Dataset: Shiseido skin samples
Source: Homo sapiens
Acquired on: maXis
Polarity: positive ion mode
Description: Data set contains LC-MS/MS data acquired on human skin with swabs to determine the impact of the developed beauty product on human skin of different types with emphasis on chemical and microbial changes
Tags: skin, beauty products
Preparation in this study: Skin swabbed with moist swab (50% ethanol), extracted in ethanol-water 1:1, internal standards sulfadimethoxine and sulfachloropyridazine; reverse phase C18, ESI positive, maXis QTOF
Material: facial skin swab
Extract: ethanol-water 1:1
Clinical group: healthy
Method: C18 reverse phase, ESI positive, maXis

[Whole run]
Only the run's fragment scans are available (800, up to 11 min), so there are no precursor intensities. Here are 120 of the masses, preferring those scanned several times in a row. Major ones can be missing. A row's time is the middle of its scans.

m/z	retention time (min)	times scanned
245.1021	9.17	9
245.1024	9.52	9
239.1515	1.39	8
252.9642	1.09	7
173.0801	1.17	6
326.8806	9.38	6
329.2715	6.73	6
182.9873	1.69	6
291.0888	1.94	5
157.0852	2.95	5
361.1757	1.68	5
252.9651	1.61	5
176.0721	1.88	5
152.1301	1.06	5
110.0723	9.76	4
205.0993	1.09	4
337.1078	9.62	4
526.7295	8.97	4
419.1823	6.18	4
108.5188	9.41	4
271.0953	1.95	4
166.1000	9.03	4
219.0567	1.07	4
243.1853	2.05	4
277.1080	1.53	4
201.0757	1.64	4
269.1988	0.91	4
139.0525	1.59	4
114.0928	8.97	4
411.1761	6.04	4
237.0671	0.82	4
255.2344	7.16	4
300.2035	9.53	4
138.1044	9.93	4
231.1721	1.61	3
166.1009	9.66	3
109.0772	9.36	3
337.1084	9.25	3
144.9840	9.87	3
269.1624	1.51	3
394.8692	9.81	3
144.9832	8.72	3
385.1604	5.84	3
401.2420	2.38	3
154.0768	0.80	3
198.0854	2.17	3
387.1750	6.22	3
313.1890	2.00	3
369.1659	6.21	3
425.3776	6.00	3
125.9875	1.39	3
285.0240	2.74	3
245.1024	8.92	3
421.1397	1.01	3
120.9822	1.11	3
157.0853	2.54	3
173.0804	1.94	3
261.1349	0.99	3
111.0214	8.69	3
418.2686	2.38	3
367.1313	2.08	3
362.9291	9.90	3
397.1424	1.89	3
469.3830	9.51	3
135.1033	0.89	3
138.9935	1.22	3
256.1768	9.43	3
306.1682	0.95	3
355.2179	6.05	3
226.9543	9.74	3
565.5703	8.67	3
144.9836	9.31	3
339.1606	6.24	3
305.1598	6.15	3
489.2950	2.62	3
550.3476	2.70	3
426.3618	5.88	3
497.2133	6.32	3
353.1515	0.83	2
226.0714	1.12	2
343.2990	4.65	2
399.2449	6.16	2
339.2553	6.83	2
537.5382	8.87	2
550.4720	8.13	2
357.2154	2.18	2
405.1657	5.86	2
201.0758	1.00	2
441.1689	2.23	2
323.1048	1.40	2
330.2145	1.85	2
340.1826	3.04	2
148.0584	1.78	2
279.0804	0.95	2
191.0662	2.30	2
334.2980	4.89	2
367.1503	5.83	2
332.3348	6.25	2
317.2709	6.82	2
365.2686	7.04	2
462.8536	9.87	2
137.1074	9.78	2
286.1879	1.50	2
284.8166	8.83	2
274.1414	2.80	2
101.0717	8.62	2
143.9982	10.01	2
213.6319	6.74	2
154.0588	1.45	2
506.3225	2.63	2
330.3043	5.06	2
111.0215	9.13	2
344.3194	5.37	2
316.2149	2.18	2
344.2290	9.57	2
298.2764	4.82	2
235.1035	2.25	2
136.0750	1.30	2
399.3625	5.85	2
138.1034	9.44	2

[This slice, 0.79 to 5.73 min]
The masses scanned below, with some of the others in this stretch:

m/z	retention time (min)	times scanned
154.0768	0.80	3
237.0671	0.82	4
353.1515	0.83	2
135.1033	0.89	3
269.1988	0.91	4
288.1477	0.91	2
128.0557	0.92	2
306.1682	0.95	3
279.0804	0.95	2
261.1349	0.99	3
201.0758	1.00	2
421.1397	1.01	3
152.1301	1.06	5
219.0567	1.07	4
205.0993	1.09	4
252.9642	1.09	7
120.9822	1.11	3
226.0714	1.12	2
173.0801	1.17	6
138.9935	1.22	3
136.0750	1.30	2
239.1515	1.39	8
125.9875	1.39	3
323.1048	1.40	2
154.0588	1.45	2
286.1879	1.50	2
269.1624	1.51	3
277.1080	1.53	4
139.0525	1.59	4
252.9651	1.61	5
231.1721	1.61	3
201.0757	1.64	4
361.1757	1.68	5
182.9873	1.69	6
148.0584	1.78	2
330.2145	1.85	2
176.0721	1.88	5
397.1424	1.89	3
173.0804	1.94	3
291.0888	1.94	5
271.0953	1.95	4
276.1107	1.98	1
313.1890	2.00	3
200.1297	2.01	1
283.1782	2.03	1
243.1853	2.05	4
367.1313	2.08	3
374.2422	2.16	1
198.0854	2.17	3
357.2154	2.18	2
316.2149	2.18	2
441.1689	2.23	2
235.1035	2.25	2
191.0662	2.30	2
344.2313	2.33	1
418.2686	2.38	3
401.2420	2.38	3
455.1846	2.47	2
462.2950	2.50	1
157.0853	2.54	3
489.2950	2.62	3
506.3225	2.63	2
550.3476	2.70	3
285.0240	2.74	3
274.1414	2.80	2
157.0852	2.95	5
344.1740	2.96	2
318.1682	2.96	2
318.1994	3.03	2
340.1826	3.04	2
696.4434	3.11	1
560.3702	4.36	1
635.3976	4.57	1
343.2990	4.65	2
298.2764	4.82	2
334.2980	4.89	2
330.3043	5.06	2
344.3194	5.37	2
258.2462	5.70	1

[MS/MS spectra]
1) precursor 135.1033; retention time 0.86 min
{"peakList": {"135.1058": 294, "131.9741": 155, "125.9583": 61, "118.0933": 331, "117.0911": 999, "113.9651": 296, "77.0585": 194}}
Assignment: Likely formula C6H14O3 ([M+H]+, ion C6H15O3+). Likely class: Organooxygen compounds. This scan alone may not settle the call.
Peak assignments:
- 117.0911 = C6H13O2+ (loss of H2O)
- 77.0585 = C3H9O2+ (loss of C3H6O)

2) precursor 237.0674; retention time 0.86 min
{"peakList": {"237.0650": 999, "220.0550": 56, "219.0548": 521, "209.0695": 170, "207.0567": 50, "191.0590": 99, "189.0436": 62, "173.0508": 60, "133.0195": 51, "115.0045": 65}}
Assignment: Likely formula C14H8N2O2 ([M+H]+, ion C14H9N2O2+). This scan alone may not settle the call.
Peak assignments:
- 237.0650 = precursor
- 209.0695 = C13H9N2O+ (loss of CO)
- 207.0567 = C13H7N2O+ (loss of CH2O)
- 191.0590 = C13H7N2+ (loss of CH2O2)
Ranked candidates for C14H8N2O2 [M+H]+:
- O=c1[nH]c2cc3c4c(cccc4c2[nH]c1=O)C=C3, p=0.22
- O=c1ccc2nc(O)cc3c4ccccc4n1c23, p=0.09
- O=c1cccc(C#CC#Cc2cccc(=O)[nH]2)[nH]1, p=0.07
- none of these, p=0.62

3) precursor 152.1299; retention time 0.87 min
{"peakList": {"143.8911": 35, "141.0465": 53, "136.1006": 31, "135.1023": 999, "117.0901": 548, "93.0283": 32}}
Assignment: Likely formula C6H14O3 ([M+NH4]+, ion C6H18NO3+). This scan alone may not settle the call.
Peak assignments:
- 135.1023 = C6H15O3+ (loss of NH3)
- 117.0901 = C6H13O2+ (loss of H2O + NH3)
Ranked candidates for C6H14O3 [M+NH4]+:
- 1,1'-oxydi-2-propanol, CC(O)COCC(C)O, p=0.10
- 2-(2-Ethoxyethoxy)ethanol, CCOCCOCCO, p=0.08
- none of these, p=0.82

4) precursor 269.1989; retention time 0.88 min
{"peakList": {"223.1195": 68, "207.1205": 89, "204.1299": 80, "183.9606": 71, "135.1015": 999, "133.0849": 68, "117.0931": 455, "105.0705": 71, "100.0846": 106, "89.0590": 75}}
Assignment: Appears at about the same time as scan 1, and the two masses fit one molecule, C6H14O3, as [M+H]+ there and [2M+H]+ here. The ion is then C12H29O6+.
Peak assignments:
- 207.1205 = C9H19O5+
- 135.1015 = C6H15O3+ (loss of C6H14O3)
- 133.0849 = C6H13O3+
- 105.0705 = C8H9+
- 89.0590 = C4H9O2+

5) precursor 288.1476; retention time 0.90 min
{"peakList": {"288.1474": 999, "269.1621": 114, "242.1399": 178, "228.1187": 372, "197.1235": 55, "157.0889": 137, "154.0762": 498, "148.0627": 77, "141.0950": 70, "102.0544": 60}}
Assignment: Losses from the precursor: CH2O2 to 242.1399. By mass alone: 102.0544 C4H8NO2+.

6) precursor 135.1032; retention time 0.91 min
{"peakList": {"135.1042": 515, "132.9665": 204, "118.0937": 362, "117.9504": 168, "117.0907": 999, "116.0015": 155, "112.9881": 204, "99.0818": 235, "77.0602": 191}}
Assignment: Losses from the precursor: 2 H2O to 99.0818. By mass alone: 77.0602 C3H9O2+.

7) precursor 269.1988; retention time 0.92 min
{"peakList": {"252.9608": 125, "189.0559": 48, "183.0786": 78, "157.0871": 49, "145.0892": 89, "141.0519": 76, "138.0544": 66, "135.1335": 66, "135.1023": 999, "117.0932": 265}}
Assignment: Elutes with scan 1, and the two masses fit one molecule, C6H14O3, as [M+H]+ there and [2M+H]+ here. The ion is then C12H29O6+.
Peak assignments:
- 135.1023 = C6H15O3+ (loss of C6H14O3)

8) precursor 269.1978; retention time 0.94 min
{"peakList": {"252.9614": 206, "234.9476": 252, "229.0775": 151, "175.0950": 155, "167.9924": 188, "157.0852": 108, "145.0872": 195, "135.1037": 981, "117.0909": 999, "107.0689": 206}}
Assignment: Appears at about the same time as scan 1, and the two masses fit one molecule, C6H14O3, as [M+H]+ there and [2M+H]+ here. So this ion is probably C12H29O6+.

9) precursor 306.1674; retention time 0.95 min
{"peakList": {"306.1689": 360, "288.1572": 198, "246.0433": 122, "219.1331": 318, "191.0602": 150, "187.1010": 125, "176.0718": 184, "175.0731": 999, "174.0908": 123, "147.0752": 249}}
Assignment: Likely formula C12H23N3O6 ([M+H]+, ion C12H24N3O6+). This scan alone may not settle the call.
Peak assignments:
- 306.1689 = precursor
- 288.1572 = C12H22N3O5+ (loss of H2O)
- 219.1331 = C9H19N2O4+ (loss of C3H5NO2)
- 176.0718 = C10H10NO2+
- 175.0731 = C6H11N2O4+ (loss of C6H13NO2)
- 174.0908 = C11H12NO+
- 147.0752 = C5H11N2O3+ (loss of C7H13NO3)
Ranked candidates for C12H23N3O6 [M+H]+:
- Ser-Ser-Leu, CC(C)CC(NC(=O)C(CO)NC(=O)C(N)CO)C(=O)O, p=0.12
- Ser-Ser-Ile, CCC(C)C(NC(=O)C(CO)NC(=O)C(N)CO)C(=O)O, p=0.10
- none of these, p=0.78

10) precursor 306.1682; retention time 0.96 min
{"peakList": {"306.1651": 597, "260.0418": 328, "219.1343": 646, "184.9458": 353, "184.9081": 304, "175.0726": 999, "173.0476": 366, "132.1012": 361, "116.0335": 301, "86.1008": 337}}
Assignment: Likely formula C12H23N3O6 ([M+H]+, ion C12H24N3O6+). This scan alone may not settle the call.
Peak assignments:
- 306.1651 = precursor
- 219.1343 = C9H19N2O4+ (loss of C3H5NO2)
- 175.0726 = C6H11N2O4+ (loss of C6H13NO2)
- 132.1012 = C6H14NO2+ (loss of C6H10N2O4)
- 116.0335 = C4H6NO3+ (loss of C8H18N2O3)
Ranked candidates for C12H23N3O6 [M+H]+:
- Ser-Ser-Leu, CC(C)CC(NC(=O)C(CO)NC(=O)C(N)CO)C(=O)O, p=0.12
- Ser-Ser-Ile, CCC(C)C(NC(=O)C(CO)NC(=O)C(N)CO)C(=O)O, p=0.10
- none of these, p=0.78

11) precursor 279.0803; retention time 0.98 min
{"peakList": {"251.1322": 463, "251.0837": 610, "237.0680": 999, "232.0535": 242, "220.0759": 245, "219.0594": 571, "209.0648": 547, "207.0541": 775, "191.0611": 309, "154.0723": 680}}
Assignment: Ranked ion formulas (unconfirmed): C13H15N2O3S+ 0.43. Losses from the precursor: CO to 251.0837, C2H2O to 237.0680, C2H4O2 to 219.0594.

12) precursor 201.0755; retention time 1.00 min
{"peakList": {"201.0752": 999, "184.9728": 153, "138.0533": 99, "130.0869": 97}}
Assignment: Reads as inorganic or metal-containing ion. This scan alone may not settle the call.

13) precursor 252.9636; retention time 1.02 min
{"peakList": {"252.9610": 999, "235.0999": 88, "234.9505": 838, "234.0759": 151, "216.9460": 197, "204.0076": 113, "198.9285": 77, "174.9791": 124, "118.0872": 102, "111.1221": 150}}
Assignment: Reads as inorganic or metal-containing ion. This scan alone may not settle the call.

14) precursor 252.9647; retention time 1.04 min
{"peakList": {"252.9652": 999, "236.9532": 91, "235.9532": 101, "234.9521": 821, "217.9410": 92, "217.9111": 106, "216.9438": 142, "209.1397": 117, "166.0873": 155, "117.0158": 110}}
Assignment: Reads as inorganic or metal-containing ion.

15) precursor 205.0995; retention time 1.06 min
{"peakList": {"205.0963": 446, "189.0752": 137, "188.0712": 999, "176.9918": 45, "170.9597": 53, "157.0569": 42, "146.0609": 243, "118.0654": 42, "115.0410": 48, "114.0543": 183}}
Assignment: [M+H]+ of C11H12N2O2, probably Tryptophan, NC(Cc1c[nH]c2ccccc12)C(=O)O. Likely class: Indoles and derivatives.
Peak assignments:
- 205.0963 = precursor
- 188.0712 = C11H10NO2+ (loss of NH3)
- 146.0609 = C9H8NO+ (loss of C2H5NO)
- 118.0654 = C8H8N+ (*c1c[nH]c2ccccc12)
- 114.0543 = C5H8NO2+ (loss of C6H5N)
Ranked candidates for C11H12N2O2 [M+H]+:
- Tryptophan, NC(Cc1c[nH]c2ccccc12)C(=O)O, p=0.75
- none of these, p=0.25

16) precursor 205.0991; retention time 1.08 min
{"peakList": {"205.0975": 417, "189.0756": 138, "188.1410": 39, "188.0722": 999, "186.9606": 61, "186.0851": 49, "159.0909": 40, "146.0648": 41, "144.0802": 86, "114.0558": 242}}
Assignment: [M+H]+ of C11H12N2O2; best candidate, uncertain: Tryptophan, NC(Cc1c[nH]c2ccccc12)C(=O)O. This scan alone may not settle the call.
Peak assignments:
- 205.0975 = precursor
- 188.0722 = C11H10NO2+ (loss of NH3)
- 144.0802 = C10H10N+ (loss of CH3NO2)
- 114.0558 = C5H8NO2+ (loss of C6H5N)
Ranked candidates for C11H12N2O2 [M+H]+:
- Tryptophan, NC(Cc1c[nH]c2ccccc12)C(=O)O, p=0.55
- 2-(1H-indol-3-ylmethylamino)acetic acid, O=C(O)CNCc1c[nH]c2ccccc12, p=0.14
- none of these, p=0.31

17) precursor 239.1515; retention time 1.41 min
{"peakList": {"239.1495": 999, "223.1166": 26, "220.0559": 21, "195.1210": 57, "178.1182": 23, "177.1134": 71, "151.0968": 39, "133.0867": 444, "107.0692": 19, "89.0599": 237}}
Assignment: Best structure, with high confidence: pentaethylene glycol, OCCOCCOCCOCCOCCO (C10H22O6, [M+H]+).
Peak assignments:
- 239.1495 = precursor
- 223.1166 = C9H19O6+ (loss of CH4)
- 195.1210 = C8H19O5+ (loss of C2H4O)
- 177.1134 = C8H17O4+ (*CCOCCOCCOCCO)
- 151.0968 = C6H15O4+ (*OCCOCCOCCO)
- 133.0867 = C6H13O3+ (*CCOCCOCCO)
- 107.0692 = C4H11O3+ (*OCCOCCO)
- 89.0599 = C4H9O2+ (*CCOCCO)
Ranked candidates for C10H22O6 [M+H]+:
- pentaethylene glycol, OCCOCCOCCOCCOCCO, p=0.91
- none of these, p=0.09

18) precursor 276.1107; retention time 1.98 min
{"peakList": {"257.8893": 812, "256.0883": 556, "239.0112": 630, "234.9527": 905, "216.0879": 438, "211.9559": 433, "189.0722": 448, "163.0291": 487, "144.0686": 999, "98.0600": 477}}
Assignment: Losses from the precursor: C2H4O2 to 216.0879, C5H8O4 to 144.0686.

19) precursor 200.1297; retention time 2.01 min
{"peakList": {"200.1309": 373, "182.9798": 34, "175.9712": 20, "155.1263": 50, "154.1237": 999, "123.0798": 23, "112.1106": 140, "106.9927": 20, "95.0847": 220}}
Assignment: Likely formula C10H17NO3 ([M+H]+, ion C10H18NO3+). Likely class: Carboxylic acids and derivatives.
Peak assignments:
- 154.1237 = C9H16NO+ (loss of CH2O2)
- 112.1106 = C7H14N+ (loss of C3H4O3)
- 95.0847 = C7H11+ (loss of C3H7NO3)
Ranked candidates for C10H17NO3 [M+H]+:
- 4-(acetamidomethyl)cyclohexane-1-carboxylic acid, CC(=O)NCC1CCC(C(=O)O)CC1, p=0.27
- 1-acetamido-4-methylcyclohexane-1-carboxylic acid, CC(=O)NC1(C(=O)O)CCC(C)CC1, p=0.07
- 2-acetamido-2-cyclohexylacetic acid, CC(=O)NC(C(=O)O)C1CCCCC1, p=0.06
- none of these, p=0.60

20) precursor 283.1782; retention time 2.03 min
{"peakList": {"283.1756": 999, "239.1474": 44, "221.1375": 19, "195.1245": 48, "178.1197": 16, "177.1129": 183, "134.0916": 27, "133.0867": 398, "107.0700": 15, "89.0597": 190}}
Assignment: Best structure, with high confidence: Hexaethylene glycol, OCCOCCOCCOCCOCCOCCO (C12H26O7, [M+H]+). Likely class: Organooxygen compounds.
Peak assignments:
- 283.1756 = precursor
- 239.1474 = C10H23O6+ (loss of C2H4O)
- 221.1375 = C10H21O5+ (*CCOCCOCCOCCOCCO)
- 195.1245 = C8H19O5+ (*OCCOCCOCCOCCO)
- 177.1129 = C8H17O4+ (*CCOCCOCCOCCO)
- 133.0867 = C6H13O3+ (*CCOCCOCCO)
- 89.0597 = C4H9O2+ (*CCOCCO)
Ranked candidates for C12H26O7 [M+H]+:
- Hexaethylene glycol, OCCOCCOCCOCCOCCOCCO, p=0.96
- none of these, p=0.04

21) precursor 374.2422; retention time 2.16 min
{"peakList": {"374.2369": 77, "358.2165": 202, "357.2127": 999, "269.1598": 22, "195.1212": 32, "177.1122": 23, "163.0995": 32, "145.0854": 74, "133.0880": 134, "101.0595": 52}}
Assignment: Likely formula C15H32O9 ([M+NH4]+, ion C15H36NO9+). Likely class: Glycerolipids.
Peak assignments:
- 374.2369 = precursor
- 357.2127 = C15H33O9+ (loss of NH3)
- 145.0854 = C7H13O3+
- 101.0595 = C5H9O2+
Ranked candidates for C15H32O9 [M+NH4]+:
- OCCOCCOCCOCCOCC(O)COCCOCCO (in silico), p=0.06
- 1,3-bis[2-[2-(2-hydroxyethoxy)ethoxy]ethoxy]propan-2-ol, OCCOCCOCCOCC(O)COCCOCCOCCO, p=0.05
- OCCOCCOCCOCCOCCOCC(O)COCCO (in silico), p=0.03
- none of these, p=0.86

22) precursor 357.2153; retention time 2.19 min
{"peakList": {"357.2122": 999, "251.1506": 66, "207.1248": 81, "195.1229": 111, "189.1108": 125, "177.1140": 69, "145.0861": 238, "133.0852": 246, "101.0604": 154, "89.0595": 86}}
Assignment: Elutes with scan 21, and the two masses fit one molecule, C15H32O9, as [M+NH4]+ there and [M+H]+ here. The ion is then C15H33O9+.
Peak assignments:
- 357.2122 = precursor
- 251.1506 = C11H23O6+ (loss of C4H10O3)
- 207.1248 = C9H19O5+ (loss of C6H14O4)
- 195.1229 = C8H19O5+ (loss of C7H14O4)
- 189.1108 = C9H17O4+
- 177.1140 = C8H17O4+ (loss of C7H16O5)
- 145.0861 = C7H13O3+
- 133.0852 = C6H13O3+
- 101.0604 = C5H9O2+
- 89.0595 = C4H9O2+
Ranked candidates for C15H32O9 [M+H]+:
- 1,3-bis[2-[2-(2-hydroxyethoxy)ethoxy]ethoxy]propan-2-ol, OCCOCCOCCOCC(O)COCCOCCOCCO, p=0.08
- OCCOCCOCC(COCCOCCO)OCCOCCO, p=0.08
- OCCOCCOCCOCCOCCOCCOCC(O)CO, p=0.04
- none of these, p=0.80

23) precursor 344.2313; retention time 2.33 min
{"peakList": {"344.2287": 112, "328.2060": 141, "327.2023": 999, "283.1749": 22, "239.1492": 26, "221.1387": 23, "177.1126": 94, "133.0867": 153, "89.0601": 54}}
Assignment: Best structure, with high confidence: heptaethylene glycol, OCCOCCOCCOCCOCCOCCOCCO (C14H30O8, [M+NH4]+). Likely class: Organooxygen compounds.
Peak assignments:
- 344.2287 = precursor
- 327.2023 = C14H31O8+ (loss of NH3)
- 177.1126 = C8H17O4+ (*CCOCCOCCOCCO)
- 133.0867 = C6H13O3+ (*CCOCCOCCO)
- 89.0601 = C4H9O2+ (*CCOCCO)
Ranked candidates for C14H30O8 [M+NH4]+:
- heptaethylene glycol, OCCOCCOCCOCCOCCOCCOCCO, p=0.97
- none of these, p=0.03

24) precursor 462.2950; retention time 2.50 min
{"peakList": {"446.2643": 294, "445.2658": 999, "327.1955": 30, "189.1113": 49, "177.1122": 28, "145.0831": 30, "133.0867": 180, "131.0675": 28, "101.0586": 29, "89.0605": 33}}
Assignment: Composition C19H44NO11+; not identified further. Likely class: Glycerolipids.
Peak assignments:
- 446.2643 = C18H40NO11+ (loss of CH4)
- 445.2658 = C19H41O11+ (loss of NH3)
- 189.1113 = C9H17O4+
- 133.0867 = C6H13O3+

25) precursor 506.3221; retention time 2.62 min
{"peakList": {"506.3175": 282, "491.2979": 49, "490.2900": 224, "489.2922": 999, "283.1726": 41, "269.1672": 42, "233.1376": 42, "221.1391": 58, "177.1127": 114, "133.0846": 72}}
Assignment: Composition C21H48NO12+; not identified further. Likely class: Glycerolipids.
Peak assignments:
- 506.3175 = precursor
- 490.2900 = C20H44NO12+ (loss of CH4)
- 489.2922 = C21H45O12+ (loss of NH3)
- 283.1726 = C12H27O7+
- 233.1376 = C11H21O5+
- 221.1391 = C10H21O5+
- 177.1127 = C8H17O4+
- 133.0846 = C6H13O3+

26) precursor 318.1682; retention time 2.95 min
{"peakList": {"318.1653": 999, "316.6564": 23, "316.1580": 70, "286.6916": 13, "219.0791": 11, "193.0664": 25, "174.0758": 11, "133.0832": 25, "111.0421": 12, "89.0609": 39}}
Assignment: Ion formula probably C16H25NNaO4+. Another ion of the same compound would help confirm this.

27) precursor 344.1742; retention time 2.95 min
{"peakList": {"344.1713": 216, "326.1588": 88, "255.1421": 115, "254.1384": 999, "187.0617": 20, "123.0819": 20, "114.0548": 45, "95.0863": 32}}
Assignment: Ranked ion formulas (unconfirmed): C16H26NO7+ 0.18.

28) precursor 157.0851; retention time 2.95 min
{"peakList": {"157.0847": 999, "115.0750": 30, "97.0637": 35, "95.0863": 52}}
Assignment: Likely formula C8H12O3 ([M+H]+, ion C8H13O3+).
Peak assignments:
- 157.0847 = precursor
- 115.0750 = C6H11O2+ (loss of C2H2O)
- 97.0637 = C6H9O+ (loss of C2H4O2)
- 95.0863 = C7H11+ (loss of CH2O3)
Ranked candidates for C8H12O3 [M+H]+:
- 4-methyl-6-prop-2-enyl-1,3-dioxan-2-one, C=CCC1CC(C)OC(=O)O1, p=0.14
- 2-ethyl-5,7-dioxaspiro[3.4]octan-6-one, CCC1CC2(COC(=O)O2)C1, p=0.07
- 4-[(E)-pent-3-enyl]-1,3-dioxolan-2-one, CC=CCCC1COC(=O)O1, p=0.07
- none of these, p=0.72

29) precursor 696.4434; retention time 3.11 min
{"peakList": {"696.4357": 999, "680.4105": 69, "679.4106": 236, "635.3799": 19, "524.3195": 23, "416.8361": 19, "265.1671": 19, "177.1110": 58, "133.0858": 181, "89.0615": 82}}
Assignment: Composition C30H66NO16+; not identified further. Likely class: Organooxygen compounds.
Peak assignments:
- 696.4357 = precursor
- 680.4105 = C29H62NO16+ (loss of CH4)
- 679.4106 = C30H63O16+ (loss of NH3)
- 635.3799 = C28H59O15+ (loss of C2H7NO)
- 177.1110 = C8H17O4+
- 133.0858 = C6H13O3+
- 89.0615 = C4H9O2+

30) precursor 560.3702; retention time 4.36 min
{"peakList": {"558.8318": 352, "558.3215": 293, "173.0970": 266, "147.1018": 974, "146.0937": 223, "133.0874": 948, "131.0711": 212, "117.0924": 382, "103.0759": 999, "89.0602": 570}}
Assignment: By mass alone: 89.0602 C4H9O2+. Often a marker: 89.0602 (polyethylene glycol unit); isomers are possible.

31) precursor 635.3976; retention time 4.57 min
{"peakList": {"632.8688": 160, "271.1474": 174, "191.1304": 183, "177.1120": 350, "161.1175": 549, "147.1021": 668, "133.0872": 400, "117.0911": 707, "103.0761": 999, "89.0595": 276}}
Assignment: By mass alone: 89.0595 C4H9O2+. Often a marker: 89.0595 (polyethylene glycol unit); isomers are possible.

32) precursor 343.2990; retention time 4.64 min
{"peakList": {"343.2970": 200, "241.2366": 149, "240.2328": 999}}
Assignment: Composition C19H39N2O3+; not identified further. Likely class: Carboxylic acids and derivatives.
Peak assignments:
- 343.2970 = precursor
- 240.2328 = C15H30NO+ (loss of C4H9NO2)

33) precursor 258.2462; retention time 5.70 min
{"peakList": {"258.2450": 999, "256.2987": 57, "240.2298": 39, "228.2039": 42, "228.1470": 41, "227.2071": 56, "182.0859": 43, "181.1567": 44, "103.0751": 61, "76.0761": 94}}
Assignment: Ion formula probably C15H32NO2+. This scan alone may not settle the call.

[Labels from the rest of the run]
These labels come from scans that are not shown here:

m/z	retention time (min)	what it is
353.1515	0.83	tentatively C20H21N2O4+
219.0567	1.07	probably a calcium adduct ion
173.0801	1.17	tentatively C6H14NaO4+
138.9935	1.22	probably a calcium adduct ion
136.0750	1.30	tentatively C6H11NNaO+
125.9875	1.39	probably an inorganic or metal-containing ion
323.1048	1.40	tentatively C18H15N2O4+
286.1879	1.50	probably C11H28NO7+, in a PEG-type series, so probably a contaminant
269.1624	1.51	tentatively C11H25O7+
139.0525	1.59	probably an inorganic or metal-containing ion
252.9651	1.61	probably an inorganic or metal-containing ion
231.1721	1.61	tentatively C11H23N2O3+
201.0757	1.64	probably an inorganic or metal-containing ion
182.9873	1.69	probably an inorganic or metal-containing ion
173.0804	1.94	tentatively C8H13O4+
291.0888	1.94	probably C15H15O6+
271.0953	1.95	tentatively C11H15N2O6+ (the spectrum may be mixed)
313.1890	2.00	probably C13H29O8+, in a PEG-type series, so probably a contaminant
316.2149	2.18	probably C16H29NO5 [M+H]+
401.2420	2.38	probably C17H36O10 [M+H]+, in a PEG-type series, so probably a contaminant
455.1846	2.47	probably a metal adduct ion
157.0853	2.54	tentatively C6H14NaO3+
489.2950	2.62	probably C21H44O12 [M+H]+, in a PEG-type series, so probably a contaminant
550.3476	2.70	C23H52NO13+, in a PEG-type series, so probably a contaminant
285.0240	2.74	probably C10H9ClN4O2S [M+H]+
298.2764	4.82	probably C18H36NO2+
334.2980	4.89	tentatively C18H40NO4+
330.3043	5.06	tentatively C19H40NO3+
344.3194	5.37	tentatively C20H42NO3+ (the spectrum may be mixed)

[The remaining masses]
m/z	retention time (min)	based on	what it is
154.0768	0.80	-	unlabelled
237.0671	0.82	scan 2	probably C14H8N2O2 [M+H]+
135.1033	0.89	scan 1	probably C6H14O3 [M+H]+
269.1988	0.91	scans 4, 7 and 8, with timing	probably [2M+H]+ of the molecule that gives 135.1033 (C6H14O3)
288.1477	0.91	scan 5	unlabelled
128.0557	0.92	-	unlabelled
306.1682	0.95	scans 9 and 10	probably C12H23N3O6 [M+H]+
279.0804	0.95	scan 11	unlabelled
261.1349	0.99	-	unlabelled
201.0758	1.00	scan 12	probably an inorganic or metal-containing ion
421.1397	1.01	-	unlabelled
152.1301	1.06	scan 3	probably C6H14O3 [M+NH4]+
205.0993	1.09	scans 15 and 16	likely Tryptophan, C11H12N2O2 [M+H]+
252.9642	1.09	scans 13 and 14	probably an inorganic or metal-containing ion
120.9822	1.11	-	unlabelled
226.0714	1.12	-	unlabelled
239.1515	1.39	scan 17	pentaethylene glycol, C10H22O6 [M+H]+, usually a lab contaminant
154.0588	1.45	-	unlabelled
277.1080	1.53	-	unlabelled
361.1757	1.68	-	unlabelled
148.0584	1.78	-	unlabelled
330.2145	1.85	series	likely a PEG-type polymer or detergent, one of a series 44.026 Da apart in neutral mass
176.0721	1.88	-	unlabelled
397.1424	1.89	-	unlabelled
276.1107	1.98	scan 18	unlabelled
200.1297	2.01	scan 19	probably C10H17NO3 [M+H]+
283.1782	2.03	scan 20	Hexaethylene glycol, C12H26O7 [M+H]+, usually a lab contaminant
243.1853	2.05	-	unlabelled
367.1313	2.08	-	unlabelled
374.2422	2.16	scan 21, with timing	probably [M+NH4]+ of the molecule that gives 357.2154 (C15H32O9), in a PEG-type series, so probably a contaminant
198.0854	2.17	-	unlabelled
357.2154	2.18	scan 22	probably C15H32O9 [M+H]+, in a PEG-type series, so probably a contaminant
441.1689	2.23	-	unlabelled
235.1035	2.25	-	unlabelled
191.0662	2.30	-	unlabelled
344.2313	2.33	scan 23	heptaethylene glycol, C14H30O8 [M+NH4]+, usually a lab contaminant
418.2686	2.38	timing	probably [M+NH4]+ of the molecule that gives 401.2420 (C17H36O10), in a PEG-type series, so probably a contaminant
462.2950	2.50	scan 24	C19H44NO11+, in a PEG-type series, so probably a contaminant
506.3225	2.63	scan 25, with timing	probably [M+NH4]+ of the molecule that gives 489.2950 (C21H44O12), in a PEG-type series, so probably a contaminant
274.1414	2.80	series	likely a PEG-type polymer or detergent, one of a series 44.026 Da apart in neutral mass
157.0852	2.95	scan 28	probably C8H12O3 [M+H]+
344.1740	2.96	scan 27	unlabelled
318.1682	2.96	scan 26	tentatively C16H25NNaO4+, in a PEG-type series, so probably a contaminant
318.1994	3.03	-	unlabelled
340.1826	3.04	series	likely a PEG-type polymer or detergent, one of a series 44.026 Da apart in neutral mass
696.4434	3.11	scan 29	C30H66NO16+
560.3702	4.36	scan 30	unlabelled
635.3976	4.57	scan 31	unlabelled
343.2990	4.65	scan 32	C19H39N2O3+
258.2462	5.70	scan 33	tentatively C15H32NO2+

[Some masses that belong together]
- At 0.89 min, 2 masses probably come from one molecule, C6H14O3: 135.1033 [M+H]+ and 269.1988 [2M+H]+.
- At 2.18 min, 2 masses probably come from one molecule, C15H32O9, in a PEG-type series, so probably a contaminant: 357.2154 [M+H]+ and 374.2422 [M+NH4]+.
- At 2.38 min, 2 masses probably come from one molecule, C17H36O10, in a PEG-type series, so probably a contaminant: 401.2420 [M+H]+ and 418.2686 [M+NH4]+.
- At 2.62 min, 2 masses probably come from one molecule, C21H44O12, in a PEG-type series, so probably a contaminant: 489.2950 [M+H]+ and 506.3225 [M+NH4]+.